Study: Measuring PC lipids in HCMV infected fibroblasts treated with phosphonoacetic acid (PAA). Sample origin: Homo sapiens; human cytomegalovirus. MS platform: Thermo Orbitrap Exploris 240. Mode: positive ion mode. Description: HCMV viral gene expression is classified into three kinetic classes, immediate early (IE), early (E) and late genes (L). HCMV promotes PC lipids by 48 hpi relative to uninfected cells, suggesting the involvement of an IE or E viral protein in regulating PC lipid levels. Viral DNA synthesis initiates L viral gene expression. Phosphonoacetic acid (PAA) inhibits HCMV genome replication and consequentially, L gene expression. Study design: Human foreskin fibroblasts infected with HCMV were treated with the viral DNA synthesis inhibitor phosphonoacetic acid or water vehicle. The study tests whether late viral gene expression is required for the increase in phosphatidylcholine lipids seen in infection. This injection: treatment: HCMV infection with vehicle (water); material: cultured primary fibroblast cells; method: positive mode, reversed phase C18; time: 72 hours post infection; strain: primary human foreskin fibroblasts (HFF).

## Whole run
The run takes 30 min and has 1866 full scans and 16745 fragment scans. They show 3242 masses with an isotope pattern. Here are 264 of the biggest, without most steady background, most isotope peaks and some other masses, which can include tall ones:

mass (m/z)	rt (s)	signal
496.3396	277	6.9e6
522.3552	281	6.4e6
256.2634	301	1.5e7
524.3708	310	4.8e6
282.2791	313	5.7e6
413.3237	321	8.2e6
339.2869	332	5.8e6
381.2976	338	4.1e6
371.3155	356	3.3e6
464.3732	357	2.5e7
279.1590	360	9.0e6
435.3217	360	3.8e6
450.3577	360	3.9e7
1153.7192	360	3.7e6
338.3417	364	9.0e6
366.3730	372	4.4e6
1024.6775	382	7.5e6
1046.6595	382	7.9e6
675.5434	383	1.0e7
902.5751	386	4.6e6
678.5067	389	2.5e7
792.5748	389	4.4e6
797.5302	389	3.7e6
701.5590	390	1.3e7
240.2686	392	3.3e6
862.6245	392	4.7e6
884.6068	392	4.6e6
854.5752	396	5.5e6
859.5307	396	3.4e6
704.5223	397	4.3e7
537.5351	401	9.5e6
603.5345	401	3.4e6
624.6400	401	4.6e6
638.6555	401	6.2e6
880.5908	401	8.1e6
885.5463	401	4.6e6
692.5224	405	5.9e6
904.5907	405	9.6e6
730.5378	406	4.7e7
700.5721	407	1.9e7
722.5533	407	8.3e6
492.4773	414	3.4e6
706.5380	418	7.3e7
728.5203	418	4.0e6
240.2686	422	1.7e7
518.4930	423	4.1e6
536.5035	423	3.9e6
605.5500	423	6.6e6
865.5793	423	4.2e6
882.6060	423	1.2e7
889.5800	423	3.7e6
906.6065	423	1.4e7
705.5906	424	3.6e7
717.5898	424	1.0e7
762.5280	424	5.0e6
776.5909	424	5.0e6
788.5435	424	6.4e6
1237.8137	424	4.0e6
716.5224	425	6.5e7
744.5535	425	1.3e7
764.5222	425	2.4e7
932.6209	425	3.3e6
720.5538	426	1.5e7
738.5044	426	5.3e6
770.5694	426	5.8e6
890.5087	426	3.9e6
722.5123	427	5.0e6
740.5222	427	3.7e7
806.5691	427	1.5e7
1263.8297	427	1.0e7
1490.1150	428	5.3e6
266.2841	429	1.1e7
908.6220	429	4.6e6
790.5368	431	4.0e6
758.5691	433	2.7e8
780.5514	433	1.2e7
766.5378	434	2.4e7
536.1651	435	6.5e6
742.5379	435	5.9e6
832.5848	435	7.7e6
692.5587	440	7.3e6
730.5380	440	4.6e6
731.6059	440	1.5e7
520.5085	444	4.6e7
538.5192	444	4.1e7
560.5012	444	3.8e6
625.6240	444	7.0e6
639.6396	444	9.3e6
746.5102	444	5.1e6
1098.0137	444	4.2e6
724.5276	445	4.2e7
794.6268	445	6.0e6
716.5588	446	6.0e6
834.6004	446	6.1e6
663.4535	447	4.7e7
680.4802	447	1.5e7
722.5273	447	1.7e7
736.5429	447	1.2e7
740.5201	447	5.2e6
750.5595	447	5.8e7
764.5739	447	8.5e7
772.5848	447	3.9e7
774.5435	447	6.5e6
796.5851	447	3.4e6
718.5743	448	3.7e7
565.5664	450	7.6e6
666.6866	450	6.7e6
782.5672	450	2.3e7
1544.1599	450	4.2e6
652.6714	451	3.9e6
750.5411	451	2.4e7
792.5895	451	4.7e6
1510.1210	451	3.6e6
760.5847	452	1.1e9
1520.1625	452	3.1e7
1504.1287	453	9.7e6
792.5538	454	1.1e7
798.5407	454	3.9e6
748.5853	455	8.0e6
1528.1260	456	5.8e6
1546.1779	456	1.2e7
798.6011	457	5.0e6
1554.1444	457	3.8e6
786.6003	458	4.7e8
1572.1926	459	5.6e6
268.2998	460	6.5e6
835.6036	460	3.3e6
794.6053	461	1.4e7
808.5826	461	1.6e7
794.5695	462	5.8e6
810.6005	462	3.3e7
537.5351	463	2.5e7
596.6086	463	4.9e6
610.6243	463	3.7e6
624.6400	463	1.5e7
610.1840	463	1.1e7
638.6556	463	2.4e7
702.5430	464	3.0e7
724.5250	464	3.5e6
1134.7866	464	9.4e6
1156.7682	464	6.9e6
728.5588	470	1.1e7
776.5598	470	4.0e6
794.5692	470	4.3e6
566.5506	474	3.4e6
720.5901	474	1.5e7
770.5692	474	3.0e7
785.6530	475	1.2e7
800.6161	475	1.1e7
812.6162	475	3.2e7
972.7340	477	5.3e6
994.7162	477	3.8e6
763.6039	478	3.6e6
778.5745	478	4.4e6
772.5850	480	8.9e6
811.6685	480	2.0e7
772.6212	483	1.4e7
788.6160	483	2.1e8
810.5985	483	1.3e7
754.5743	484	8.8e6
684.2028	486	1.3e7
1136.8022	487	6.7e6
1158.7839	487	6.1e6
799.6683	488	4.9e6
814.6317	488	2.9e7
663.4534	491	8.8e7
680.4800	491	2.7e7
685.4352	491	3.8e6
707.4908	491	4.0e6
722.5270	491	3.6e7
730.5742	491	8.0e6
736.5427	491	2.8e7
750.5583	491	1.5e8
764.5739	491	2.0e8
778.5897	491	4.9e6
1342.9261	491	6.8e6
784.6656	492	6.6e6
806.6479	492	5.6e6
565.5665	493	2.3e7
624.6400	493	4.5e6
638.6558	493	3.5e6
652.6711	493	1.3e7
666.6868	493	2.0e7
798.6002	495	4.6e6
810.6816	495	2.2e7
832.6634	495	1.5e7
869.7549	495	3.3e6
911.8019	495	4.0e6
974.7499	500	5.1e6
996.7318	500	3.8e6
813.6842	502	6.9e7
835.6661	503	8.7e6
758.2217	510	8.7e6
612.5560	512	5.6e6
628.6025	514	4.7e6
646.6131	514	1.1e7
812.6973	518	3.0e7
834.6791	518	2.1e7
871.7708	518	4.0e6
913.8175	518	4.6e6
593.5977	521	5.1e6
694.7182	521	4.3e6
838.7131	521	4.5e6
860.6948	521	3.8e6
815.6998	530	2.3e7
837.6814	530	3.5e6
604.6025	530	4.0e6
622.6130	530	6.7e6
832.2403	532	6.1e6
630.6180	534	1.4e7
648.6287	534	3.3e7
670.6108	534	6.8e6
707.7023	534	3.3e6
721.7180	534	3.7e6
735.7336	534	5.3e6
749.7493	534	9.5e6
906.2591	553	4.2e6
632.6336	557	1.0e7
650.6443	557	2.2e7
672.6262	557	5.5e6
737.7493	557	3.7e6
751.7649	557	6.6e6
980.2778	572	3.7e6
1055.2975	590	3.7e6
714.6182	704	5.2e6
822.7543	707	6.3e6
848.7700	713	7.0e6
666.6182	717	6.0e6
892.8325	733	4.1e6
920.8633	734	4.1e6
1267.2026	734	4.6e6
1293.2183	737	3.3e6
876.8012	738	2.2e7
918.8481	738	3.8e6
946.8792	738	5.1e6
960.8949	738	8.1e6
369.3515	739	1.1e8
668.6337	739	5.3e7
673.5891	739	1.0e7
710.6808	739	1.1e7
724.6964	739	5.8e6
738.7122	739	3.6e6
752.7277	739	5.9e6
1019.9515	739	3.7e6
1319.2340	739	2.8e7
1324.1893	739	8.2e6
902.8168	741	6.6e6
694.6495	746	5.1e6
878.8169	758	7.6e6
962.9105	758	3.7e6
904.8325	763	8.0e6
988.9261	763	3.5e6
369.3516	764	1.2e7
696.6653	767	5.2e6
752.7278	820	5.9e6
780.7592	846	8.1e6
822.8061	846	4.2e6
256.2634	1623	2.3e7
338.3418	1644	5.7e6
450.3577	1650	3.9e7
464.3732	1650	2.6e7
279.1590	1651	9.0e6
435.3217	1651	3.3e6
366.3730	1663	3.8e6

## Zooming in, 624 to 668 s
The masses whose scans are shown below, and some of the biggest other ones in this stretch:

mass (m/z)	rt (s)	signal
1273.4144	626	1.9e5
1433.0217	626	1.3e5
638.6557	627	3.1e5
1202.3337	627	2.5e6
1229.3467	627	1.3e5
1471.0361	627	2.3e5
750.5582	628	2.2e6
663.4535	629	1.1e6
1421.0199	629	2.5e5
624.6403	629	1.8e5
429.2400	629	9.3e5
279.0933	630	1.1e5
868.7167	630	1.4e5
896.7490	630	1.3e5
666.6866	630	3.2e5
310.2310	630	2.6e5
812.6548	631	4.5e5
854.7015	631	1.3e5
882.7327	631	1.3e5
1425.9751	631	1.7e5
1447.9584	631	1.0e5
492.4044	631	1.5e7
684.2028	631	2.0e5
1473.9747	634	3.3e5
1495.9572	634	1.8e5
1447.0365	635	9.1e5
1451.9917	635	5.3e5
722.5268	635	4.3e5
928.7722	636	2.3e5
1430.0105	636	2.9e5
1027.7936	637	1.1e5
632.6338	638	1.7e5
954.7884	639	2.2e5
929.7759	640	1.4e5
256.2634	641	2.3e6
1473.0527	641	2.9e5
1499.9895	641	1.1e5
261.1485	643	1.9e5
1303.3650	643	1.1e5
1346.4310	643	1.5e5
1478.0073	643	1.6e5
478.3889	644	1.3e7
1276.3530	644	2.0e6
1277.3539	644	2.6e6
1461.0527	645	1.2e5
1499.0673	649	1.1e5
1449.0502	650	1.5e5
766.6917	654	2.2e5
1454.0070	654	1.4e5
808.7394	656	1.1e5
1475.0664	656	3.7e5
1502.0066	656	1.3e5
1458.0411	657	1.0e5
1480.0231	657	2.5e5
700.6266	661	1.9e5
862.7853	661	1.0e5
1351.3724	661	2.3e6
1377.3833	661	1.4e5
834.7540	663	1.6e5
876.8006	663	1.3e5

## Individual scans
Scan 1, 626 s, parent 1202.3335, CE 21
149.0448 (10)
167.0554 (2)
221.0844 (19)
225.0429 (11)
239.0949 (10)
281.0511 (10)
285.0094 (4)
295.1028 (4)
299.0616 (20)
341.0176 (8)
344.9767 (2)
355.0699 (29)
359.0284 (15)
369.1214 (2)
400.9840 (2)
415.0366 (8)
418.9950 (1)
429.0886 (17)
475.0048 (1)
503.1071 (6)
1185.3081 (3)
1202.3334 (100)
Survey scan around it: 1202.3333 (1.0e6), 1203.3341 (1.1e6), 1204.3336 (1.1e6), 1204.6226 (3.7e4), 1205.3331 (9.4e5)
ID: Precursor loses NH3 to 1185.3081.

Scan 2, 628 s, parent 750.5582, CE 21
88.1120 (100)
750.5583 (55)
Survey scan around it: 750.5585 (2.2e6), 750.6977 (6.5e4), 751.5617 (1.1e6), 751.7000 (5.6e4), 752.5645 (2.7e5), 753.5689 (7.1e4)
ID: Formula candidates: C47H77NO4P+, score 0.28.

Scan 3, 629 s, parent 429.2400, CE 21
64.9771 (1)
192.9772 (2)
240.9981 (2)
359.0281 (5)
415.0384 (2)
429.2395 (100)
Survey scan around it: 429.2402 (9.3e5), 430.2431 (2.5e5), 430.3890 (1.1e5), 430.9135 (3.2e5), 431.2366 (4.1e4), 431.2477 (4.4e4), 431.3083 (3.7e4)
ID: Reads as siloxane background ion. This scan alone may not settle the call. Confidence 0.93.

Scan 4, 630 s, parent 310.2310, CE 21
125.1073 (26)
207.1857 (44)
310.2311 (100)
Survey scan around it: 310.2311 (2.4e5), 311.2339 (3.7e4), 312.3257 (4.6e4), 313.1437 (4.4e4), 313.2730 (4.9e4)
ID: [M+H]+ of C17H31N3S; best candidate, uncertain: N,N'-dicyclohexylthiomorpholine-4-carboximidamide, C1CCC(N=C(NC2CCCCC2)N2CCSCC2)CC1. This scan alone may not settle the call. Confidence 0.52.
Fragment ions: 310.2311 = precursor | 207.1857 = C13H23N2+ | 125.1073 = C7H13N2+
Candidates for C17H31N3S [M+H]+, with the chance of each: N,N'-dicyclohexylthiomorpholine-4-carboximidamide, C1CCC(N=C(NC2CCCCC2)N2CCSCC2)CC1 52% | something else 48%

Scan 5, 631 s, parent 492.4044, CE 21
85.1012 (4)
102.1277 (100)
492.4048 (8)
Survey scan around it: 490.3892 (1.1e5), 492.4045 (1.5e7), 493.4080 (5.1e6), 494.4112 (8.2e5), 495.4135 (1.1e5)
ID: Ion formula probably C30H54NO4+. This scan alone may not settle the call. Confidence 0.80.
Fragment ions: 492.4048 = precursor | 85.1012 = C6H13+

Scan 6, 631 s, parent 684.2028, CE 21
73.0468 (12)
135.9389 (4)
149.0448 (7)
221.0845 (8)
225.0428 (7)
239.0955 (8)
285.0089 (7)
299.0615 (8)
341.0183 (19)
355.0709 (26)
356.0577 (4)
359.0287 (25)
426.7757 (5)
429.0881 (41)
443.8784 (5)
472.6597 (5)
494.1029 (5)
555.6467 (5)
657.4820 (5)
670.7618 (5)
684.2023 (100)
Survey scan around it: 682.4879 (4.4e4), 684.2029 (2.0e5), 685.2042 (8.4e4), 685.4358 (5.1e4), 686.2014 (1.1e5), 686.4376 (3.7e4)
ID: Reads as siloxane background ion. Confidence 0.95.

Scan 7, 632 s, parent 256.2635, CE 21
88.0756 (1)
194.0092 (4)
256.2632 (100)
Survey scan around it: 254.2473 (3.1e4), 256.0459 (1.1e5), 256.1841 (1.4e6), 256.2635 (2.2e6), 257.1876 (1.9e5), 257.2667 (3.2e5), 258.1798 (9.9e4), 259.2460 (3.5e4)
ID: Composition C16H34NO+; not identified further. Possibly formed in the source.

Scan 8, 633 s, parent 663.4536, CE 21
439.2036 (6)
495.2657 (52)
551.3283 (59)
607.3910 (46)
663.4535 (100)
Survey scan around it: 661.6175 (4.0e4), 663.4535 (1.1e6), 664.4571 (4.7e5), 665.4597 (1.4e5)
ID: [M+H]+ of C42H63O4P, probably Tris(2,4-di-tert-butylphenyl)phosphate, CC(C)(C)c1ccc(OP(=O)(Oc2ccc(C(C)(C)C)cc2C(C)(C)C)Oc2ccc(C(C)(C)C)cc2C(C)(C)C)c(C(C)(C)C)c1. Confidence 0.81. Class: Organic phosphoric acids and derivatives.
Fragment ions: 663.4535 = precursor | 607.3910 = C38H56O4P+ (C4H8 lost) | 551.3283 = C34H48O4P+ | 495.2657 = C30H40O4P+ | 439.2036 = C26H32O4P+
Candidates for C42H63O4P [M+H]+, with the chance of each: Tris(2,4-di-tert-butylphenyl)phosphate, CC(C)(C)c1ccc(OP(=O)(Oc2ccc(C(C)(C)C)cc2C(C)(C)C)Oc2ccc(C(C)(C)C)cc2C(C)(C)C)c(C(C)(C)C)c1 81% | something else 19%

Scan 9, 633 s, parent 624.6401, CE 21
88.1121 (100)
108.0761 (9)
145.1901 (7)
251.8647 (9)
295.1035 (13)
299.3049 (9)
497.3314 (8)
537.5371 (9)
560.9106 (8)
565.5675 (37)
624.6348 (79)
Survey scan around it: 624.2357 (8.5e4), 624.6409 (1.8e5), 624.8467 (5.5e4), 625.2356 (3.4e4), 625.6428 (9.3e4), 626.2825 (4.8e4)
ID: Precursor loses C3H9N to 565.5675. Formula candidates: C39H82N3O2+, score 0.22.

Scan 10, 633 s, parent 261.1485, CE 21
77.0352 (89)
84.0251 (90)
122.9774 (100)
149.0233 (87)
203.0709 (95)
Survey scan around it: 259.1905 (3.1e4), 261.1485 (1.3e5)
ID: Composition C16H21O3+; not identified further. Another ion of the same compound would help confirm this.

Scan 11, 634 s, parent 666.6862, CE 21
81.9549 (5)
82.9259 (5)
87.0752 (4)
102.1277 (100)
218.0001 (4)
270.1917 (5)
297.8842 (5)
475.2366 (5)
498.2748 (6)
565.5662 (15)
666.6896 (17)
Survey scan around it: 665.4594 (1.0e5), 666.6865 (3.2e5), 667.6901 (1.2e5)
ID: Formula candidates: C42H88N3O2+, score 0.10.

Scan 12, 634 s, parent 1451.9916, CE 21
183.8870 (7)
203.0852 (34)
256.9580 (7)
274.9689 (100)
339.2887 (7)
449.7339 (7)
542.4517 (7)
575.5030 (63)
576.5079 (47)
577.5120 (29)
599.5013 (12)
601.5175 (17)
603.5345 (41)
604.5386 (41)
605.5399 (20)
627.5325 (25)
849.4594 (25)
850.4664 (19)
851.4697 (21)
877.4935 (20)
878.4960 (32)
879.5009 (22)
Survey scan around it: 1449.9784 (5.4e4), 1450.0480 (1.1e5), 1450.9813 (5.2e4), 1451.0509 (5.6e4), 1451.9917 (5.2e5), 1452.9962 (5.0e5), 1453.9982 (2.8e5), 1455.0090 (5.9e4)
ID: Ion formula probably C79H146NaO17P2+. This scan alone may not settle the call. Some main peaks are unassigned, so the spectrum may be mixed.

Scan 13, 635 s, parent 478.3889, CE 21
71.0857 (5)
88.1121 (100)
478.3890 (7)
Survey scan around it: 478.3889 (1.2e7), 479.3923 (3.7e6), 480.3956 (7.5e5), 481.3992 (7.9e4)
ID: Ion formula probably C29H52NO4+. Confidence 0.78.
Fragment ions: 478.3890 = precursor | 88.1121 = C5H14N+ | 71.0857 = C5H11+

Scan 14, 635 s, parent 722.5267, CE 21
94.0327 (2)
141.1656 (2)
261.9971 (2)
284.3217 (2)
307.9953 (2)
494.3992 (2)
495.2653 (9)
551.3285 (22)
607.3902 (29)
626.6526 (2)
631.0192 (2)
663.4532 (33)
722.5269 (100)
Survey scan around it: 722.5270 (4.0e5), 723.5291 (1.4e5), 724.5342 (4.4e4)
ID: Precursor loses C3H9N to 663.4532. Formula candidates: C45H73NO4P+, score 0.31.

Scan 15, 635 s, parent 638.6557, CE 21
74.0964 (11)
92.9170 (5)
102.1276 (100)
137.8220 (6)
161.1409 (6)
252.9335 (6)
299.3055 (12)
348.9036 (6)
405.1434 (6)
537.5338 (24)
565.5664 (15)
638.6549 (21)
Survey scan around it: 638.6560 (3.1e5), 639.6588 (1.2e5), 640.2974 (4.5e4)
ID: Formula candidates: C40H84N3O2+, score 0.60. Under C40H84N3O2+: assigned ions: 565.5664 C36H73N2O2+, 537.5338 C34H69N2O2+, 299.3055 C18H39N2O+, 102.1276 C6H16N+, 74.0964 C4H12N+.

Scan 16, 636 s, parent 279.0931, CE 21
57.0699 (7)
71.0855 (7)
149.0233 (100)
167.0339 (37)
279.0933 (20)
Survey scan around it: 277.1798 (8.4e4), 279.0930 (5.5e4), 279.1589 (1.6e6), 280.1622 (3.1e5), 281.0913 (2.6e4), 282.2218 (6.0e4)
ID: No confident match or formula. The spectrum may be mixed.

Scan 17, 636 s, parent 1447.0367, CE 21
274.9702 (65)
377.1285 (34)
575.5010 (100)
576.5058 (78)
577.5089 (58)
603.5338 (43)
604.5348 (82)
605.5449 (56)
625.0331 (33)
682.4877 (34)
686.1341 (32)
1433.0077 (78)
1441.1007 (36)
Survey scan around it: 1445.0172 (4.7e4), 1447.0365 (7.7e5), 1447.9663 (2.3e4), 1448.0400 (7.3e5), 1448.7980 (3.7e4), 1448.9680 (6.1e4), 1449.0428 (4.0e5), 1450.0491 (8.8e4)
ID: Appears at about the same time as scan 12, and together they fit one molecule, C79H146O17P2, as [M+Na]+ there and [M+NH4]+ here. So this ion is probably C79H150NO17P2+.

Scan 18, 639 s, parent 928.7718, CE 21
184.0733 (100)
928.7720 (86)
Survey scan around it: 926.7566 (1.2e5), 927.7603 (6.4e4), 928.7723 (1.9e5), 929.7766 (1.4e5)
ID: [M+H]+ of PC 46:1, C54H106NO8P (rule-based lipid annotation).
Fragment ions: 928.7720 = precursor | 184.0733 = C5H15NO4P+

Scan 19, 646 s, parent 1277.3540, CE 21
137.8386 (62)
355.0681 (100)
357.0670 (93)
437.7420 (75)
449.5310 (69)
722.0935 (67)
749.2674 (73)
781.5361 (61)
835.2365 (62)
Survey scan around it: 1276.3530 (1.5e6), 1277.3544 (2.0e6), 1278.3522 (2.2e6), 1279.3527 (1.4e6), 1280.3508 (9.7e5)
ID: Reads as siloxane background ion. This scan alone may not settle the call. Confidence 0.93.

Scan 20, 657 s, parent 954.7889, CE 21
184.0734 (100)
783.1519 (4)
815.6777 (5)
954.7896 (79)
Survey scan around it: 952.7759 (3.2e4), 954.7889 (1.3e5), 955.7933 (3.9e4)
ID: Ion formula probably C56H109NO8P+. Confidence 0.82. Class: Glycerophospholipids.
Fragment ions: 954.7896 = precursor | 184.0734 = C5H15NO4P+

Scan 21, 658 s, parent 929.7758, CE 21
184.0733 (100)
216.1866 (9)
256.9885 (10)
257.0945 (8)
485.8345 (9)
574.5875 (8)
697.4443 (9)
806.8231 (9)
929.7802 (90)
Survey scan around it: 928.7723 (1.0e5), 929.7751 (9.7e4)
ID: Likely the lipid PC 46:1 (C54H106NO8P, [M+H]+). The selected precursor is its M+1 isotope peak. Confidence 0.76.

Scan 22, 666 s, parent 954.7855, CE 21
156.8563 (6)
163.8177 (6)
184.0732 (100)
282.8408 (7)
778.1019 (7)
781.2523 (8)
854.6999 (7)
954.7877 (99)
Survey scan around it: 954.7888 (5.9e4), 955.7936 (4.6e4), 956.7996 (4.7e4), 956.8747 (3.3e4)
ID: Ion C56H109NO8P+, likely [M+H]+ of C56H108NO8P; structure open. This scan alone may not settle the call. Confidence 0.74.
Fragment ions: 954.7877 = precursor | 854.6999 = C50H97NO7P+ | 184.0732 = C5H15NO4P+

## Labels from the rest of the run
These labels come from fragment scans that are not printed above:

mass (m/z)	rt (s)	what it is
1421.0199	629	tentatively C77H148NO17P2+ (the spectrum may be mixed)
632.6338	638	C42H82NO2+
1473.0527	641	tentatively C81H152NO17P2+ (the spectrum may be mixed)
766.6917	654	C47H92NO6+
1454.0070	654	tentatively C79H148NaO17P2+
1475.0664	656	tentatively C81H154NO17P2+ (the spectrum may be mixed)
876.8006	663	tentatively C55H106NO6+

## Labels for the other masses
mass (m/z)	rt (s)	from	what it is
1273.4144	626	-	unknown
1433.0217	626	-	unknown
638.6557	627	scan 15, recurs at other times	unknown (perhaps background, or a peak's tail)
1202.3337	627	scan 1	unknown
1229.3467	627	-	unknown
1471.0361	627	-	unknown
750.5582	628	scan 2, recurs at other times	unknown (perhaps background, or a peak's tail)
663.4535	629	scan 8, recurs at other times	likely Tris(2,4-di-tert-butylphenyl)phosphate, C42H63O4P [M+H]+, usually a lab contaminant (perhaps background, or a peak's tail)
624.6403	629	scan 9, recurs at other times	unknown (perhaps background, or a peak's tail)
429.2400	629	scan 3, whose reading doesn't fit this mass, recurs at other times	unknown (perhaps background, or a peak's tail)
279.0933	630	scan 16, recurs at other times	unknown (perhaps background, or a peak's tail)
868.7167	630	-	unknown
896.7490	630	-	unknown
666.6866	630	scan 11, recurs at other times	unknown (perhaps background, or a peak's tail)
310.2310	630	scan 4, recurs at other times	tentatively N,N'-dicyclohexylthiomorpholine-4-carboximidamide, C17H31N3S [M+H]+ (perhaps background, or a peak's tail)
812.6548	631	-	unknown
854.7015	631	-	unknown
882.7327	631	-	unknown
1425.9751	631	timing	probably [M+Na]+ of the molecule that gives 1421.0199 (tentatively C77H144O17P2)
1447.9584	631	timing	probably [M+2Na-H]+ of the molecule that gives 1421.0199 (tentatively C77H144O17P2)
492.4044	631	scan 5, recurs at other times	tentatively C30H54NO4+ (perhaps background, or a peak's tail)
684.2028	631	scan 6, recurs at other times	probably a siloxane background ion (perhaps background, or a peak's tail)
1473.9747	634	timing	probably [M+2Na-H]+ of the molecule that gives 1447.0365 (C79H146O17P2)
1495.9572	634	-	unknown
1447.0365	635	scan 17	probably C79H150NO17P2+ (the spectrum may be mixed), which with 1430.0105, 1451.9917 and 1473.9747 fits [M+NH4]+ of C79H146O17P2
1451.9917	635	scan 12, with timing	probably [M+Na]+ of the molecule that gives 1447.0365 (C79H146O17P2)
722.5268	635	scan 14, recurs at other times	unknown (perhaps background, or a peak's tail)
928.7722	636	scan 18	PC 46:1, C54H106NO8P [M+H]+
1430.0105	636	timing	probably [M+H]+ of the molecule that gives 1447.0365 (C79H146O17P2)
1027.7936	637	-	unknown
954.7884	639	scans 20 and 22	probably C56H108NO8P [M+H]+
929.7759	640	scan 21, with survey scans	probably an isotope peak of 928.7722
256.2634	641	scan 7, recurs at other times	probably C16H34NO+ (perhaps background, or a peak's tail)
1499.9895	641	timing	probably [M+2Na-H]+ of the molecule that gives 1473.0527 (tentatively C81H148O17P2)
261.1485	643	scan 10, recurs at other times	probably C16H21O3+ (perhaps background, or a peak's tail)
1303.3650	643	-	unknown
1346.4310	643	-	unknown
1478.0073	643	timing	probably [M+Na]+ of the molecule that gives 1473.0527 (tentatively C81H148O17P2)
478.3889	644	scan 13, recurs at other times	tentatively C29H52NO4+ (perhaps background, or a peak's tail)
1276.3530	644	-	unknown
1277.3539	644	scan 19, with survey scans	probably an isotope peak of 1276.3530
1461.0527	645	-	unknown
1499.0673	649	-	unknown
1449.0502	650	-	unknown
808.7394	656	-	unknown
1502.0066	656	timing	probably [M+2Na-H]+ of the molecule that gives 1475.0664 (tentatively C81H150O17P2)
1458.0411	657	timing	probably [M+H]+ of the molecule that gives 1475.0664 (tentatively C81H150O17P2)
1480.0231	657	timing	probably [M+Na]+ of the molecule that gives 1475.0664 (tentatively C81H150O17P2)
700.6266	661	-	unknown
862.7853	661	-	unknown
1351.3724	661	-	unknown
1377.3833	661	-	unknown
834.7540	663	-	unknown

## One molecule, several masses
- At 629 s, 3 masses probably come from one molecule, C77H144O17P2: 1421.0199 [M+NH4]+, 1425.9751 [M+Na]+ and 1447.9584 [M+2Na-H]+.
- At 635 s, 4 masses probably come from one molecule, C79H146O17P2: 1447.0365 [M+NH4]+, 1430.0105 [M+H]+, 1451.9917 [M+Na]+ and 1473.9747 [M+2Na-H]+.
- At 641 s, 3 masses probably come from one molecule, C81H148O17P2: 1473.0527 [M+NH4]+, 1478.0073 [M+Na]+ and 1499.9895 [M+2Na-H]+.
- At 656 s, 4 masses probably come from one molecule, C81H150O17P2: 1475.0664 [M+NH4]+, 1458.0411 [M+H]+, 1480.0231 [M+Na]+ and 1502.0066 [M+2Na-H]+.